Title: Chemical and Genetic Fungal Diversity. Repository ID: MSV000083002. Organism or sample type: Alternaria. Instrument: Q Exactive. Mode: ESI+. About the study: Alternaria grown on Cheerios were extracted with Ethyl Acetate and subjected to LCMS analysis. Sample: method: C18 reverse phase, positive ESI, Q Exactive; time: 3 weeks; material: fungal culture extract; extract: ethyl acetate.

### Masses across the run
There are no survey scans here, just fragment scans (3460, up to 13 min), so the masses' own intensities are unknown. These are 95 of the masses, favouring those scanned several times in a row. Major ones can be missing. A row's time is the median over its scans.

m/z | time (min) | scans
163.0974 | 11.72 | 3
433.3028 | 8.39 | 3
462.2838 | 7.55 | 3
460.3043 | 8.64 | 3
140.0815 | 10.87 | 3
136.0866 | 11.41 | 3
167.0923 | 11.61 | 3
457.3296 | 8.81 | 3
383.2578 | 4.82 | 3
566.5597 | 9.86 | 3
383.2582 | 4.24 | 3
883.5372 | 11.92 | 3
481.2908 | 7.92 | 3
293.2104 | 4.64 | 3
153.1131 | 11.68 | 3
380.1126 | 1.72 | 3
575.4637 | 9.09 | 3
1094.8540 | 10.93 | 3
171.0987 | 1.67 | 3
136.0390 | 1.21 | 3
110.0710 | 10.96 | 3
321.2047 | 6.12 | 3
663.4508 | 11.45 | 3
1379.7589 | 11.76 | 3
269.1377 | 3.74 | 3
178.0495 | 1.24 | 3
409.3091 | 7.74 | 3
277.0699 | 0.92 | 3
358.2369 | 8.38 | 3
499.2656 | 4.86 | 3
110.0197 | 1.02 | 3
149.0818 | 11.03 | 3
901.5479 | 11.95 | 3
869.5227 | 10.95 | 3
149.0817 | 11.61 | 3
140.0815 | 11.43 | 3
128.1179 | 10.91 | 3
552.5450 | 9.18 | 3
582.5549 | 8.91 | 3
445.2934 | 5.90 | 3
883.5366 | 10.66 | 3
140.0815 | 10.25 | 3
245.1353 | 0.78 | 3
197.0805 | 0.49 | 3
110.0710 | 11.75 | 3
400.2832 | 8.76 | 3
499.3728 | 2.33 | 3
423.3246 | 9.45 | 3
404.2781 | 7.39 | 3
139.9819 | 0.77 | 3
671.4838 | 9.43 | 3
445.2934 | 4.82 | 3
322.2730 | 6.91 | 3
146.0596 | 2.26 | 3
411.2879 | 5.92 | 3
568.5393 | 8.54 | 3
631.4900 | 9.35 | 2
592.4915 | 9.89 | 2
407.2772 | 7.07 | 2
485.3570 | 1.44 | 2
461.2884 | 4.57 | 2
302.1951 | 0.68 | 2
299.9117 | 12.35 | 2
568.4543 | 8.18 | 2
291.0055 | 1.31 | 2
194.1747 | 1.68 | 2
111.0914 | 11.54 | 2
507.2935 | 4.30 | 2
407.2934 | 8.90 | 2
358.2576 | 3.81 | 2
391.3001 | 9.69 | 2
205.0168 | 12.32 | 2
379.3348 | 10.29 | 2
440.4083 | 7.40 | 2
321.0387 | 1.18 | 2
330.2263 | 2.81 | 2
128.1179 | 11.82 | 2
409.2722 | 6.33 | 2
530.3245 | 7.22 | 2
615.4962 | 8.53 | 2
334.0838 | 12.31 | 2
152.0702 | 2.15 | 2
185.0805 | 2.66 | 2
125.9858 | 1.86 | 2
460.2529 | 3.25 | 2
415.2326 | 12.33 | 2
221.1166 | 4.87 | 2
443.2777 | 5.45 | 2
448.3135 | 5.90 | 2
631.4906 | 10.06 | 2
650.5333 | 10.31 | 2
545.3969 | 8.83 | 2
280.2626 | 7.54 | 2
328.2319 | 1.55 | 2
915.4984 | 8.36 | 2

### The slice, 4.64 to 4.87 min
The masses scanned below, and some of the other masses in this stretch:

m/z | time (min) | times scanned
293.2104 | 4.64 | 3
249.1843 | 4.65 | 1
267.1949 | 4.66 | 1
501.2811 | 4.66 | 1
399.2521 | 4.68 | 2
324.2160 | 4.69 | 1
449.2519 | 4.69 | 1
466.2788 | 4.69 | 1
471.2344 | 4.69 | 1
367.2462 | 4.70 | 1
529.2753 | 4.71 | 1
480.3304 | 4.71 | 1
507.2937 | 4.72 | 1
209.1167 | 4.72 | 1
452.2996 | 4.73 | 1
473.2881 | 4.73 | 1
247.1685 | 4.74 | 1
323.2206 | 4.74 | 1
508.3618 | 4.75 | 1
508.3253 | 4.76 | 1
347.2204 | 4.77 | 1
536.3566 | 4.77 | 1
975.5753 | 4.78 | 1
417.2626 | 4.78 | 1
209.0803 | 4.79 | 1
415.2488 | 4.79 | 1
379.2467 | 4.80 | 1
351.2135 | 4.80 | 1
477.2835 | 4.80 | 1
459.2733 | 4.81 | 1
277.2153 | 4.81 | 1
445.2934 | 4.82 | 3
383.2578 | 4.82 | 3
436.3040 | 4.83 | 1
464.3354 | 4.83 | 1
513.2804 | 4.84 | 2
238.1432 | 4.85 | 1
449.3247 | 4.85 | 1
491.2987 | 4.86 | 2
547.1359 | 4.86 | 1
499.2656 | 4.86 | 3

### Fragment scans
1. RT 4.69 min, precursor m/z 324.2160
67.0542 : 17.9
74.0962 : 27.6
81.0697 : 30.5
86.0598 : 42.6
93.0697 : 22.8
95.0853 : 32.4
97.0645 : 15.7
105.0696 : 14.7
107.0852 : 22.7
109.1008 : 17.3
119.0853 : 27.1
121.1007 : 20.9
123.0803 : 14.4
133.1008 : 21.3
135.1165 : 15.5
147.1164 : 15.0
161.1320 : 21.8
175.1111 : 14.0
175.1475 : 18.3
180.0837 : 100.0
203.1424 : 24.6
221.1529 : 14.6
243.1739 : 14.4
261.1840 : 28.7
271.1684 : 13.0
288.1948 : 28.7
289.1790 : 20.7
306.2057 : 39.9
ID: Composition C18H30NO4+; not identified further. (p = 0.99).
Peak assignments:
67.0542 = C5H7+
74.0962 = C4H12N+
81.0697 = C6H9+
86.0598 = C4H8NO+
93.0697 = C7H9+
95.0853 = C7H11+
97.0645 = C6H9O+
105.0696 = C8H9+
107.0852 = C8H11+
109.1008 = C8H13+
119.0853 = C9H11+
123.0803 = C8H11O+
133.1008 = C10H13+
135.1165 = C10H15+
147.1164 = C11H15+
161.1320 = C12H17+
175.1111 = C12H15O+
175.1475 = C13H19+
203.1424 = C14H19O+
221.1529 = C14H21O2+
243.1739 = C17H23O+
261.1840 = C17H25O2+ (CH5NO2 lost)
271.1684 = C18H23O2+ (2 H2O + NH3 lost)
288.1948 = C18H26NO2+ (2 H2O lost)
289.1790 = C18H25O3+ (H2O + NH3 lost)
306.2057 = C18H28NO3+ (H2O lost)

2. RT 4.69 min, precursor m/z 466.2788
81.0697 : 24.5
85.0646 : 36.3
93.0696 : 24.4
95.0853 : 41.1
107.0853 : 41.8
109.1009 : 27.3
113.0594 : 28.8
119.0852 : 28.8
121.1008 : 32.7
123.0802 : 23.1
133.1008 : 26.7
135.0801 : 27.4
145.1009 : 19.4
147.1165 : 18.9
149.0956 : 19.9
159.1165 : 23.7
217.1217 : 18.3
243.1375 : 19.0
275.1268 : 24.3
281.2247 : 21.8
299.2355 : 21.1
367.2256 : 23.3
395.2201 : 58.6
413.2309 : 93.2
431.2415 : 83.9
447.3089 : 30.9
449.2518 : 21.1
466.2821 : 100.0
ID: Composition C25H40NO7+; not identified further. (p = 0.97).
Peak assignments:
81.0697 = C6H9+
85.0646 = C5H9O+
93.0696 = C7H9+
95.0853 = C7H11+
107.0853 = C8H11+
109.1009 = C8H13+
113.0594 = C6H9O2+
119.0852 = C9H11+
123.0802 = C8H11O+
133.1008 = C10H13+
135.0801 = C9H11O+
145.1009 = C11H13+
147.1165 = C11H15+
149.0956 = C10H13O+
159.1165 = C12H15+
217.1217 = C14H17O2+
243.1375 = C16H19O2+
275.1268 = C16H19O4+
281.2247 = C21H29+
299.2355 = C21H31O+
367.2256 = C24H31O3+
395.2201 = C25H31O4+
413.2309 = C25H33O5+ (2 H2O + NH3 lost)
431.2415 = C25H35O6+ (H2O + NH3 lost)
449.2518 = C25H37O7+ (NH3 lost)
466.2821 = C25H40NO7+ (precursor)

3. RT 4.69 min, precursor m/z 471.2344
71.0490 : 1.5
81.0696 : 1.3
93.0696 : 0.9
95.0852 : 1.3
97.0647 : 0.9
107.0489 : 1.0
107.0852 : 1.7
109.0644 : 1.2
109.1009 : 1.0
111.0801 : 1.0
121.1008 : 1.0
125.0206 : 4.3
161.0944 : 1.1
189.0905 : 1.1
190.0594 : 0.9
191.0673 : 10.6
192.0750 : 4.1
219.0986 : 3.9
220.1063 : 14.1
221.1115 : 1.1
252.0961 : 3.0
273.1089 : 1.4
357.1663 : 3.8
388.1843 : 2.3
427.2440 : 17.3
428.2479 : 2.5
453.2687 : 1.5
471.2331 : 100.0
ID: C25H36NaO7+; most likely C25H36O7 as [M+Na]+. No structure assigned. (p = 0.99).
Peak assignments:
71.0490 = C4H7O+
81.0696 = C6H9+
93.0696 = C7H9+
95.0852 = C7H11+
97.0647 = C6H9O+
107.0489 = C7H7O+
107.0852 = C8H11+
109.0644 = C7H9O+
109.1009 = C8H13+
111.0801 = C7H11O+
125.0206 = C4H6NaO3+
189.0905 = C12H13O2+
191.0673 = C9H12NaO3+
219.0986 = C11H16NaO3+
273.1089 = C14H18NaO4+
357.1663 = C19H26NaO5+
388.1843 = C20H29NaO6+•
427.2440 = C24H36NaO5+ (CO2 lost)
471.2331 = C25H36NaO7+ (precursor)

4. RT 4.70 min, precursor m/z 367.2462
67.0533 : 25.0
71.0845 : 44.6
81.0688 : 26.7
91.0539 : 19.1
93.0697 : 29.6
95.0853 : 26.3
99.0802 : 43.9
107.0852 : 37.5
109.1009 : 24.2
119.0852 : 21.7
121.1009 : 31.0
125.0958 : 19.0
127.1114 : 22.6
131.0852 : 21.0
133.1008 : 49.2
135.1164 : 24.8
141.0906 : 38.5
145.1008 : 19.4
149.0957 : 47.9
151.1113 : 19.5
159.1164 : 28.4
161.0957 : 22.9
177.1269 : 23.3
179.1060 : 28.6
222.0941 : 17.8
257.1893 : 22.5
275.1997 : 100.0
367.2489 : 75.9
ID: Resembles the [M+H-H2O]+ spectrum of FA 18:2;O3 (m/z 311.2217); the precursor differs by +C3H4O. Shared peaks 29, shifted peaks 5. That gives C21H35O5+. The link is tentative.
Peak assignments:
67.0533 = C5H7+
81.0688 = C6H9+
91.0539 = C7H7+
93.0697 = C7H9+
95.0853 = C7H11+
107.0852 = C8H11+
109.1009 = C8H13+
119.0852 = C9H11+
125.0958 = C8H13O+
131.0852 = C10H11+
133.1008 = C10H13+
135.1164 = C10H15+
145.1008 = C11H13+
149.0957 = C10H13O+
151.1113 = C10H15O+
159.1164 = C12H15+
161.0957 = C11H13O+
177.1269 = C12H17O+
179.1060 = C11H15O2+
257.1893 = C18H25O+
275.1997 = C18H27O2+ (C3H8O3 lost)
367.2489 = C21H35O5+ (precursor)

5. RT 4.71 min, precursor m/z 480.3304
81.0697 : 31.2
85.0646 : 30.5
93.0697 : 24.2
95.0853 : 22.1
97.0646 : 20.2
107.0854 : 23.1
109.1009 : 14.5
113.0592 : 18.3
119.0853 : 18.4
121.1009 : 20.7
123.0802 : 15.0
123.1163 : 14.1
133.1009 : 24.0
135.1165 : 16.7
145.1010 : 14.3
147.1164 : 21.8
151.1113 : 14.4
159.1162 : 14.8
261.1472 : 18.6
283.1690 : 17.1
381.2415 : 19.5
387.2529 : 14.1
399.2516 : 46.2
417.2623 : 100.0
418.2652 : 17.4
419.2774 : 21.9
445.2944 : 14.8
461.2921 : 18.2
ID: C27H46NO6+; most likely C27H42O6 as [M+NH4]+. No structure assigned. (p = 0.84).
Peak assignments:
81.0697 = C6H9+
85.0646 = C5H9O+
93.0697 = C7H9+
95.0853 = C7H11+
97.0646 = C6H9O+
107.0854 = C8H11+
109.1009 = C8H13+
113.0592 = C6H9O2+
119.0853 = C9H11+
123.0802 = C8H11O+
123.1163 = C9H15+
133.1009 = C10H13+
135.1165 = C10H15+
145.1010 = C11H13+
147.1164 = C11H15+
151.1113 = C10H15O+
159.1162 = C12H15+
261.1472 = C16H21O3+
381.2415 = C25H33O3+
387.2529 = C24H35O4+
399.2516 = C25H35O4+
417.2623 = C25H37O5+
419.2774 = C25H39O5+ (C2H7NO lost)
445.2944 = C27H41O5+ (H2O + NH3 lost)

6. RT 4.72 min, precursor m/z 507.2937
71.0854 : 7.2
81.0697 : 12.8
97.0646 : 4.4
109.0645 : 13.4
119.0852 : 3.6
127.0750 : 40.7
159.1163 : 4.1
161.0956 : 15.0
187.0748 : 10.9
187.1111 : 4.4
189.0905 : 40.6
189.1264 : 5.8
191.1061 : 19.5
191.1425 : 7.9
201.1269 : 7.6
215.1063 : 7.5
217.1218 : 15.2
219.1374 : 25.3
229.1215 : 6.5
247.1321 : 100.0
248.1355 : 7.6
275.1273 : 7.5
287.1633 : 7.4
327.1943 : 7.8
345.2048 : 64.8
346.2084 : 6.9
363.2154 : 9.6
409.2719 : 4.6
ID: Composition C28H43O8+; not identified further. (p = 0.94).
Peak assignments:
71.0854 = C5H11+
81.0697 = C6H9+
97.0646 = C6H9O+
109.0645 = C7H9O+
127.0750 = C7H11O2+
159.1163 = C12H15+
161.0956 = C11H13O+
187.0748 = C12H11O2+
187.1111 = C13H15O+
189.0905 = C12H13O2+
189.1264 = C13H17O+
191.1061 = C12H15O2+
191.1425 = C13H19O+
201.1269 = C14H17O+
215.1063 = C14H15O2+
217.1218 = C14H17O2+
219.1374 = C14H19O2+
229.1215 = C15H17O2+
247.1321 = C15H19O3+
275.1273 = C16H19O4+
287.1633 = C18H23O3+
327.1943 = C21H27O3+
345.2048 = C21H29O4+
363.2154 = C21H31O5+
409.2719 = C27H37O3+

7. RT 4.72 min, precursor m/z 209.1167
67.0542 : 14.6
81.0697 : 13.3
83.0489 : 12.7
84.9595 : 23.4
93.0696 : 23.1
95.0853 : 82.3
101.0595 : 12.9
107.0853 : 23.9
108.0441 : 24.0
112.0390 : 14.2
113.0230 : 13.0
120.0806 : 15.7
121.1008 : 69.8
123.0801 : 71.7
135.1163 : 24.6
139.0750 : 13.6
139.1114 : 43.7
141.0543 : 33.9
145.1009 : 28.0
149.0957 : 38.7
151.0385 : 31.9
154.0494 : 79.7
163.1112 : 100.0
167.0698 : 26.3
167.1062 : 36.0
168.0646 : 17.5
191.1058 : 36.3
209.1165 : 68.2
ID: Neutral losses: H2O to 191.1058, C2H2O to 167.1062, CH2O2 to 163.1112, C2H4O2 to 149.0957. Fragments with one fitting formula: 163.1112 C11H15O+, 149.0957 C10H13O+, 145.1009 C11H13+, 141.0543 C7H9O3+, 139.1114 C9H15O+, 135.1163 C10H15+, 123.0801 C8H11O+, 113.0230 C5H5O3+, 107.0853 C8H11+, 101.0595 C5H9O2+, 95.0853 C7H11+, 93.0696 C7H9+, 83.0489 C5H7O+, 81.0697 C6H9+, 67.0542 C5H7+.

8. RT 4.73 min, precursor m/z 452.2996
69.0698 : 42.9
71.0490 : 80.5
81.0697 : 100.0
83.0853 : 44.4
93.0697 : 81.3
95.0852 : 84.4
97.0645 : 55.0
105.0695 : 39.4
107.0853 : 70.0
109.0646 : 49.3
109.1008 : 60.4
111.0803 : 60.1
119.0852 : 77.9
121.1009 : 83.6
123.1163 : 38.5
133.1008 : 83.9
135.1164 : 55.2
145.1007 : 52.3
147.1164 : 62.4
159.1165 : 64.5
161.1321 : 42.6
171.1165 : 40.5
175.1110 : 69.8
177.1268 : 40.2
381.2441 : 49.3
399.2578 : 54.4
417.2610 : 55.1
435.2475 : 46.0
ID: C25H42NO6+; most likely C25H38O6 as [M+NH4]+. No structure assigned. (p = 0.96).
Peak assignments:
69.0698 = C5H9+
71.0490 = C4H7O+
81.0697 = C6H9+
83.0853 = C6H11+
93.0697 = C7H9+
95.0852 = C7H11+
97.0645 = C6H9O+
105.0695 = C8H9+
107.0853 = C8H11+
109.0646 = C7H9O+
109.1008 = C8H13+
111.0803 = C7H11O+
119.0852 = C9H11+
123.1163 = C9H15+
133.1008 = C10H13+
135.1164 = C10H15+
145.1007 = C11H13+
147.1164 = C11H15+
159.1165 = C12H15+
161.1321 = C12H17+
171.1165 = C13H15+
175.1110 = C12H15O+
177.1268 = C12H17O+
417.2610 = C25H37O5+ (H2O + NH3 lost)

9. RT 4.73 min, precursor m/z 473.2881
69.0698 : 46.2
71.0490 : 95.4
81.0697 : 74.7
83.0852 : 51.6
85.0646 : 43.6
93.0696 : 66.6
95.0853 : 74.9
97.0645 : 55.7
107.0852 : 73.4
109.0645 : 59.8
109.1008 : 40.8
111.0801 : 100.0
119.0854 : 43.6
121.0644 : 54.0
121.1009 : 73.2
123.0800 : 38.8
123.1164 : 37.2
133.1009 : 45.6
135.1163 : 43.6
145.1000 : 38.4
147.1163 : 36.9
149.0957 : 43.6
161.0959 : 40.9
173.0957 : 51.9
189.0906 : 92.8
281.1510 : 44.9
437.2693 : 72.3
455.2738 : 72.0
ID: Composition C28H41O6+; not identified further. (p = 0.94).
Peak assignments:
69.0698 = C5H9+
71.0490 = C4H7O+
81.0697 = C6H9+
83.0852 = C6H11+
85.0646 = C5H9O+
93.0696 = C7H9+
95.0853 = C7H11+
97.0645 = C6H9O+
107.0852 = C8H11+
109.0645 = C7H9O+
109.1008 = C8H13+
111.0801 = C7H11O+
119.0854 = C9H11+
121.0644 = C8H9O+
123.0800 = C8H11O+
123.1164 = C9H15+
133.1009 = C10H13+
135.1163 = C10H15+
145.1000 = C11H13+
147.1163 = C11H15+
149.0957 = C10H13O+
161.0959 = C11H13O+
173.0957 = C12H13O+
189.0906 = C12H13O2+

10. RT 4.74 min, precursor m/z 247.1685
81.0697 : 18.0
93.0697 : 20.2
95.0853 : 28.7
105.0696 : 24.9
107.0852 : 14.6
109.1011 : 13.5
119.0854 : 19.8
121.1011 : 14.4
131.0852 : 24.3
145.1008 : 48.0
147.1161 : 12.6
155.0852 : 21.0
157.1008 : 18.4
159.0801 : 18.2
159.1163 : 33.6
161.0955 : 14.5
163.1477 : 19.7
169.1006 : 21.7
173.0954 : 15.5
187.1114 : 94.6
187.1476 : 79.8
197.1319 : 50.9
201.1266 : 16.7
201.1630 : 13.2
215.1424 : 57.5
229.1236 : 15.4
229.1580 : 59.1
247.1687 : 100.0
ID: Composition C16H23O2+; not identified further. (p = 1.00). Class: Prenol lipids.
Peak assignments:
81.0697 = C6H9+
93.0697 = C7H9+
95.0853 = C7H11+
105.0696 = C8H9+
107.0852 = C8H11+
109.1011 = C8H13+
119.0854 = C9H11+
131.0852 = C10H11+
145.1008 = C11H13+
147.1161 = C11H15+
157.1008 = C12H13+ (C4H10O2 lost)
159.0801 = C11H11O+ (C5H12O lost)
159.1163 = C12H15+ (C4H8O2 lost)
161.0955 = C11H13O+ (C5H10O lost)
163.1477 = C12H19+ (C4H4O2 lost)
169.1006 = C13H13+
173.0954 = C12H13O+ (C4H10O lost)
187.1114 = C13H15O+ (C3H8O lost)
187.1476 = C14H19+ (C2H4O2 lost)
197.1319 = C15H17+
201.1266 = C14H17O+ (C2H6O lost)
201.1630 = C15H21+ (CH2O2 lost)
215.1424 = C15H19O+ (CH4O lost)
229.1580 = C16H21O+ (H2O lost)
247.1687 = C16H23O2+ (precursor)

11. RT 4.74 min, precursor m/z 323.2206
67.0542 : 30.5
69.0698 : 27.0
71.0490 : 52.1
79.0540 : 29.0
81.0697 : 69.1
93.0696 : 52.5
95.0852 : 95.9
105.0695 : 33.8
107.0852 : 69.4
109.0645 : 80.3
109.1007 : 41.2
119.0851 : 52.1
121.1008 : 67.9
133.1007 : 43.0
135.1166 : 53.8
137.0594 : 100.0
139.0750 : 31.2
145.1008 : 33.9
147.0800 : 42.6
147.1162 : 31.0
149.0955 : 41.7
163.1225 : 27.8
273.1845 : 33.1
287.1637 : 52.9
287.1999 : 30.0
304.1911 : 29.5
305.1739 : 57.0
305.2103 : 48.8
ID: Composition C19H31O4+; not identified further. (p = 1.00).
Peak assignments:
67.0542 = C5H7+
69.0698 = C5H9+
71.0490 = C4H7O+
79.0540 = C6H7+
81.0697 = C6H9+
93.0696 = C7H9+
95.0852 = C7H11+
105.0695 = C8H9+
107.0852 = C8H11+
109.0645 = C7H9O+
109.1007 = C8H13+
119.0851 = C9H11+
133.1007 = C10H13+
135.1166 = C10H15+
137.0594 = C8H9O2+
139.0750 = C8H11O2+
145.1008 = C11H13+
147.0800 = C10H11O+
147.1162 = C11H15+
149.0955 = C10H13O+
273.1845 = C18H25O2+
287.1999 = C19H27O2+ (2 H2O lost)
305.2103 = C19H29O3+ (H2O lost)

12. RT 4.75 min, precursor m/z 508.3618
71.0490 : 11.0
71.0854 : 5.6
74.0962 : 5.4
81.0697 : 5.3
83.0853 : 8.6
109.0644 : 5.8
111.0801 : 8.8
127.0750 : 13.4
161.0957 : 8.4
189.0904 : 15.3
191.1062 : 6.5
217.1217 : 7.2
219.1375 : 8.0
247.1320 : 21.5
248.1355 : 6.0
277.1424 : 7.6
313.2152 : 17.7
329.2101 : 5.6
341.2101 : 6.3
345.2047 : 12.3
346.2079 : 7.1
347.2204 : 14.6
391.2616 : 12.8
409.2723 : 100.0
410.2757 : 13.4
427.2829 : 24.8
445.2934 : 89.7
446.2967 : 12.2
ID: C29H50NO6+; most likely C29H46O6 as [M+NH4]+. No structure assigned. (p = 0.78).
Peak assignments:
71.0490 = C4H7O+
71.0854 = C5H11+
81.0697 = C6H9+
83.0853 = C6H11+
109.0644 = C7H9O+
111.0801 = C7H11O+
127.0750 = C7H11O2+
161.0957 = C11H13O+
189.0904 = C12H13O2+
191.1062 = C12H15O2+
217.1217 = C14H17O2+
219.1375 = C14H19O2+
247.1320 = C15H19O3+
277.1424 = C16H21O4+
347.2204 = C21H31O4+
391.2616 = C27H35O2+
409.2723 = C27H37O3+
427.2829 = C27H39O4+
445.2934 = C27H41O5+

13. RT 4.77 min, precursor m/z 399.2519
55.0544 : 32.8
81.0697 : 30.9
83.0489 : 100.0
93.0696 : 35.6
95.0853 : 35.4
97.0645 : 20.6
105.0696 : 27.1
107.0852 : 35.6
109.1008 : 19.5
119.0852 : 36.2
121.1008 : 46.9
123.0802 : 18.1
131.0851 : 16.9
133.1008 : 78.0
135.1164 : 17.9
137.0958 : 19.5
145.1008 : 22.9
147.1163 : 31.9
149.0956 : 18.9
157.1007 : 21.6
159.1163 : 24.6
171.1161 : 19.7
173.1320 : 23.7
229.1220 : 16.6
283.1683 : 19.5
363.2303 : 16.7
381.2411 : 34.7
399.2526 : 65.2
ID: Appears at about the same time as scan 8, and the two masses fit one molecule, C25H38O6, as [M+NH4]+ there and [M+H-2H2O]+ here. That would make the ion C25H35O4+.
Peak assignments:
55.0544 = C4H7+
81.0697 = C6H9+
83.0489 = C5H7O+
93.0696 = C7H9+
95.0853 = C7H11+
97.0645 = C6H9O+
105.0696 = C8H9+
107.0852 = C8H11+
109.1008 = C8H13+
119.0852 = C9H11+
123.0802 = C8H11O+
131.0851 = C10H11+
133.1008 = C10H13+
135.1164 = C10H15+
137.0958 = C9H13O+
145.1008 = C11H13+
147.1163 = C11H15+
149.0956 = C10H13O+
157.1007 = C12H13+
159.1163 = C12H15+
171.1161 = C13H15+
173.1320 = C13H17+
229.1220 = C15H17O2+
283.1683 = C19H23O2+
363.2303 = C25H31O2+ (2 H2O lost)
381.2411 = C25H33O3+ (H2O lost)
399.2526 = C25H35O4+ (precursor)

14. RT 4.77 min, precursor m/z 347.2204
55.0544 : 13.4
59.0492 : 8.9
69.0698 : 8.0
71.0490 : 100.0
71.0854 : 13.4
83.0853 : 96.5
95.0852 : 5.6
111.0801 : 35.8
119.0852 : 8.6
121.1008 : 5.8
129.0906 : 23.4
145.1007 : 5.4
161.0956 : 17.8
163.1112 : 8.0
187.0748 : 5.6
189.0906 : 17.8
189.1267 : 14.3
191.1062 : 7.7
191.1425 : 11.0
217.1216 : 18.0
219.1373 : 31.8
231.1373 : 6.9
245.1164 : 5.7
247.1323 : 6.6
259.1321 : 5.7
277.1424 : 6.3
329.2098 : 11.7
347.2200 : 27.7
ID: Composition C21H31O4+; not identified further. (p = 0.99).
Peak assignments:
55.0544 = C4H7+
59.0492 = C3H7O+
69.0698 = C5H9+
71.0490 = C4H7O+
71.0854 = C5H11+
83.0853 = C6H11+
95.0852 = C7H11+
111.0801 = C7H11O+
119.0852 = C9H11+
129.0906 = C7H13O2+
145.1007 = C11H13+
161.0956 = C11H13O+
163.1112 = C11H15O+
187.0748 = C12H11O2+
189.0906 = C12H13O2+
189.1267 = C13H17O+
191.1062 = C12H15O2+
191.1425 = C13H19O+
217.1216 = C14H17O2+
219.1373 = C14H19O2+
231.1373 = C15H19O2+
245.1164 = C15H17O3+
247.1323 = C15H19O3+
259.1321 = C16H19O3+ (C5H12O lost)
277.1424 = C16H21O4+ (C5H10 lost)
329.2098 = C21H29O3+ (H2O lost)
347.2200 = C21H31O4+ (precursor)

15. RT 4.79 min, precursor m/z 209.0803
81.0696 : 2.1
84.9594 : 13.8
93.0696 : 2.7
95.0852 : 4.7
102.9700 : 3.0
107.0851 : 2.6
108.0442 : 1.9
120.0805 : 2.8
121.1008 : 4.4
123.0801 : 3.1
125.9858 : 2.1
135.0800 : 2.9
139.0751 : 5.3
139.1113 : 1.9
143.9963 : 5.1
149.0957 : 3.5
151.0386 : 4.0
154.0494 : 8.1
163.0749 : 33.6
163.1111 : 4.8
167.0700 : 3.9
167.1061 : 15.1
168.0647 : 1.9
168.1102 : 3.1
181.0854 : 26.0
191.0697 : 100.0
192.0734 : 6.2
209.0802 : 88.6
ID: C11H13O4+; most likely C11H12O4 as [M+H]+. No structure assigned. (p = 0.84).
Peak assignments:
95.0852 = C7H11+
139.0751 = C8H11O2+ (C3H2O2 lost)
163.0749 = C10H11O2+ (CH2O2 lost)
181.0854 = C10H13O3+ (CO lost)
191.0697 = C11H11O3+ (H2O lost)
209.0802 = C11H13O4+ (precursor)
Structure candidates for C11H12O4 [M+H]+, most likely first:
6-Methoxymellein, COc1cc(O)c2c(c1)CC(C)OC2=O 6%
Monaschromone, Cc1c(O)cc2c(c1O)C(=O)OC(C)C2 4%
2,4-dihydroxy-3-methyl-6-(2-oxopropyl)benzaldehyde, CC(=O)Cc1cc(O)c(C)c(O)c1C=O 3%
something else 87%

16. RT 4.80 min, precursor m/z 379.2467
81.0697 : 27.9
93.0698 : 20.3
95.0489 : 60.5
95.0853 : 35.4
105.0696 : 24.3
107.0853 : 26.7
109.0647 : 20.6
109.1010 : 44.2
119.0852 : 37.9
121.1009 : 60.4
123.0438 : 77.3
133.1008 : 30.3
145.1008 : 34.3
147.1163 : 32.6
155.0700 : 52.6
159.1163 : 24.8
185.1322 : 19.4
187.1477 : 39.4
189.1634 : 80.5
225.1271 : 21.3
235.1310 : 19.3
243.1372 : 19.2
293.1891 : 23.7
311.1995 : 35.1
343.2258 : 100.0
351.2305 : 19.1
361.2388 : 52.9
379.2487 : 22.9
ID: Composition C22H35O5+; not identified further. (p = 1.00). Class: Prenol lipids.
Peak assignments:
81.0697 = C6H9+
93.0698 = C7H9+
95.0489 = C6H7O+
95.0853 = C7H11+
105.0696 = C8H9+
107.0853 = C8H11+
109.0647 = C7H9O+
109.1010 = C8H13+
119.0852 = C9H11+
123.0438 = C7H7O2+
133.1008 = C10H13+
145.1008 = C11H13+
147.1163 = C11H15+
155.0700 = C8H11O3+
159.1163 = C12H15+
185.1322 = C14H17+
187.1477 = C14H19+
189.1634 = C14H21+
293.1891 = C21H25O+
311.1995 = C21H27O2+
343.2258 = C22H31O3+ (2 H2O lost)
379.2487 = C22H35O5+ (precursor)

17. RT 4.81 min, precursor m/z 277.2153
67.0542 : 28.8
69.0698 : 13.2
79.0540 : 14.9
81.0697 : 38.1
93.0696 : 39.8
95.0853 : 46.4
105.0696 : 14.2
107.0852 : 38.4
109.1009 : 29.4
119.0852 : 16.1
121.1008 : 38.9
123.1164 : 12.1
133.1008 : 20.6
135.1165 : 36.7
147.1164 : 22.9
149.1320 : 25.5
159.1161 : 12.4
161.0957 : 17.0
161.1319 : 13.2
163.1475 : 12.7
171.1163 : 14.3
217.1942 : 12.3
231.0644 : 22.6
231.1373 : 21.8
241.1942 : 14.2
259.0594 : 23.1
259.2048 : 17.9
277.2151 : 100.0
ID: Composition C18H29O2+; not identified further. (p = 1.00).
Peak assignments:
67.0542 = C5H7+
69.0698 = C5H9+
79.0540 = C6H7+
81.0697 = C6H9+
93.0696 = C7H9+
95.0853 = C7H11+
105.0696 = C8H9+
107.0852 = C8H11+
109.1009 = C8H13+
119.0852 = C9H11+
123.1164 = C9H15+
133.1008 = C10H13+
135.1165 = C10H15+
147.1164 = C11H15+
149.1320 = C11H17+
159.1161 = C12H15+
161.0957 = C11H13O+
161.1319 = C12H17+
163.1475 = C12H19+
217.1942 = C16H25+ (C2H4O2 lost)
241.1942 = C18H25+ (2 H2O lost)
259.2048 = C18H27O+ (H2O lost)
277.2151 = C18H29O2+ (precursor)

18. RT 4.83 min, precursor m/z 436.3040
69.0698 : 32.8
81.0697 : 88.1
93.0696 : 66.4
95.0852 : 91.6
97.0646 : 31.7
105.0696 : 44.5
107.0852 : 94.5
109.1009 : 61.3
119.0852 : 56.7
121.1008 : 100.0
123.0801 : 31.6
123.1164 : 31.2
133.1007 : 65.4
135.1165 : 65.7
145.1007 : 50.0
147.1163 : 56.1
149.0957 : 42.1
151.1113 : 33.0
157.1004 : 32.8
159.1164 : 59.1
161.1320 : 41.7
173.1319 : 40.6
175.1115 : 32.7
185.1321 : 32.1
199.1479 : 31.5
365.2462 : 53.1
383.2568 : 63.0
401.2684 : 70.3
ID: Composition C25H42NO5+; not identified further. (p = 0.99). Class: Prenol lipids.
Peak assignments:
69.0698 = C5H9+
81.0697 = C6H9+
93.0696 = C7H9+
95.0852 = C7H11+
97.0646 = C6H9O+
105.0696 = C8H9+
107.0852 = C8H11+
109.1009 = C8H13+
119.0852 = C9H11+
123.0801 = C8H11O+
123.1164 = C9H15+
133.1007 = C10H13+
135.1165 = C10H15+
145.1007 = C11H13+
147.1163 = C11H15+
149.0957 = C10H13O+
151.1113 = C10H15O+
157.1004 = C12H13+
159.1164 = C12H15+
161.1320 = C12H17+
173.1319 = C13H17+
175.1115 = C12H15O+
185.1321 = C14H17+
199.1479 = C15H19+
365.2462 = C25H33O2+
383.2568 = C25H35O3+ (2 H2O + NH3 lost)
401.2684 = C25H37O4+ (H2O + NH3 lost)

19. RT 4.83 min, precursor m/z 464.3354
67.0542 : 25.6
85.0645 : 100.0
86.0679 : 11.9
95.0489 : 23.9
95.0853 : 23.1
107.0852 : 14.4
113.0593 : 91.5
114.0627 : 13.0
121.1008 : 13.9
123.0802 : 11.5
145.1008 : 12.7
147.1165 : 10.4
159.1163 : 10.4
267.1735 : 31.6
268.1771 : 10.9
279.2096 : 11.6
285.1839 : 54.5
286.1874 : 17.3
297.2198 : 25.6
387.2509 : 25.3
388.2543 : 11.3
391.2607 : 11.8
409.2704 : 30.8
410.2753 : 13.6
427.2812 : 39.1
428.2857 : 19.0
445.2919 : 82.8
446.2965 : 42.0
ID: Tentative composition C27H46NO5+.

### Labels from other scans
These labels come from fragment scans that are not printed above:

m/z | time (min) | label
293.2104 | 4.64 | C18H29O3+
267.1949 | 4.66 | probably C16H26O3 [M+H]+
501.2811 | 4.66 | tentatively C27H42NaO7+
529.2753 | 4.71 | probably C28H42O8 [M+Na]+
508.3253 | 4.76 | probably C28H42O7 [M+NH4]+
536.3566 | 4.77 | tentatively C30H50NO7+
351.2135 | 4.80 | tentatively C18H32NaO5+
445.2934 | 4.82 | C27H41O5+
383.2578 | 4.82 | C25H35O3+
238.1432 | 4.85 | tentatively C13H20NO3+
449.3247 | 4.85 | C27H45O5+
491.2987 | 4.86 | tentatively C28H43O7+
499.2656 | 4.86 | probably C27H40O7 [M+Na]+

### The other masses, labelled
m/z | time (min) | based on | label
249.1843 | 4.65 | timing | probably [M+H-H2O]+ of the molecule that gives 267.1949 (C16H26O3)
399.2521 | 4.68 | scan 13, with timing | probably [M+H-2H2O]+ of the molecule that gives 452.2996 (C25H38O6)
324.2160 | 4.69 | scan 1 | C18H30NO4+
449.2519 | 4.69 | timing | probably [M+H]+ of the molecule that gives 471.2344 (C25H36O7)
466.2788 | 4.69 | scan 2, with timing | probably [M+NH4]+ of the molecule that gives 471.2344 (C25H36O7)
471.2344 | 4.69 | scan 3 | probably C25H36O7 [M+Na]+
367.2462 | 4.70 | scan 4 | C21H35O5+
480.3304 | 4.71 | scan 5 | probably C27H42O6 [M+NH4]+
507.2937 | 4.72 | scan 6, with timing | probably [M+H]+ of the molecule that gives 529.2753 (C28H42O8)
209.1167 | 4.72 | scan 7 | unknown
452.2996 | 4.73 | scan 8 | probably C25H38O6 [M+NH4]+
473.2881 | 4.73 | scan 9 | C28H41O6+
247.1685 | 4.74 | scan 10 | C16H23O2+
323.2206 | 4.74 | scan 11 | C19H31O4+
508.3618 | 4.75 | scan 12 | probably C29H46O6 [M+NH4]+
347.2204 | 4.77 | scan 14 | C21H31O4+
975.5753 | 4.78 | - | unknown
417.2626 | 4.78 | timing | probably [M+H-H2O]+ of the molecule that gives 452.2996 (C25H38O6)
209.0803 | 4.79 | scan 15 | probably C11H12O4 [M+H]+
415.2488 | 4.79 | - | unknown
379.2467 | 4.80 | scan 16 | C22H35O5+
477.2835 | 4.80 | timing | probably [M+H]+ of the molecule that gives 499.2656 (C27H40O7)
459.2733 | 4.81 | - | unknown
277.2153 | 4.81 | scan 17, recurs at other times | C18H29O2+ (perhaps background, or a peak's tail)
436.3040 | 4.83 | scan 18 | C25H42NO5+
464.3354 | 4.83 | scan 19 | tentatively C27H46NO5+
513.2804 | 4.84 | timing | probably [M+Na]+ of the molecule that gives 508.3253 (C28H42O7)
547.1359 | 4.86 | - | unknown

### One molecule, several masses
- At 4.66 min, 2 masses probably come from one molecule, C16H26O3: 267.1949 [M+H]+ and 249.1843 [M+H-H2O]+.
- At 4.69 min, 3 masses probably come from one molecule, C25H36O7: 471.2344 [M+Na]+, 449.2519 [M+H]+ and 466.2788 [M+NH4]+.
- At 4.71 min, 2 masses probably come from one molecule, C28H42O8: 529.2753 [M+Na]+ and 507.2937 [M+H]+.
- At 4.73 min, 3 masses probably come from one molecule, C25H38O6: 452.2996 [M+NH4]+, 417.2626 [M+H-H2O]+ and 399.2521 [M+H-2H2O]+.
- At 4.76 min, 2 masses probably come from one molecule, C28H42O7: 508.3253 [M+NH4]+ and 513.2804 [M+Na]+.
- At 4.86 min, 2 masses probably come from one molecule, C27H40O7: 499.2656 [M+Na]+ and 477.2835 [M+H]+.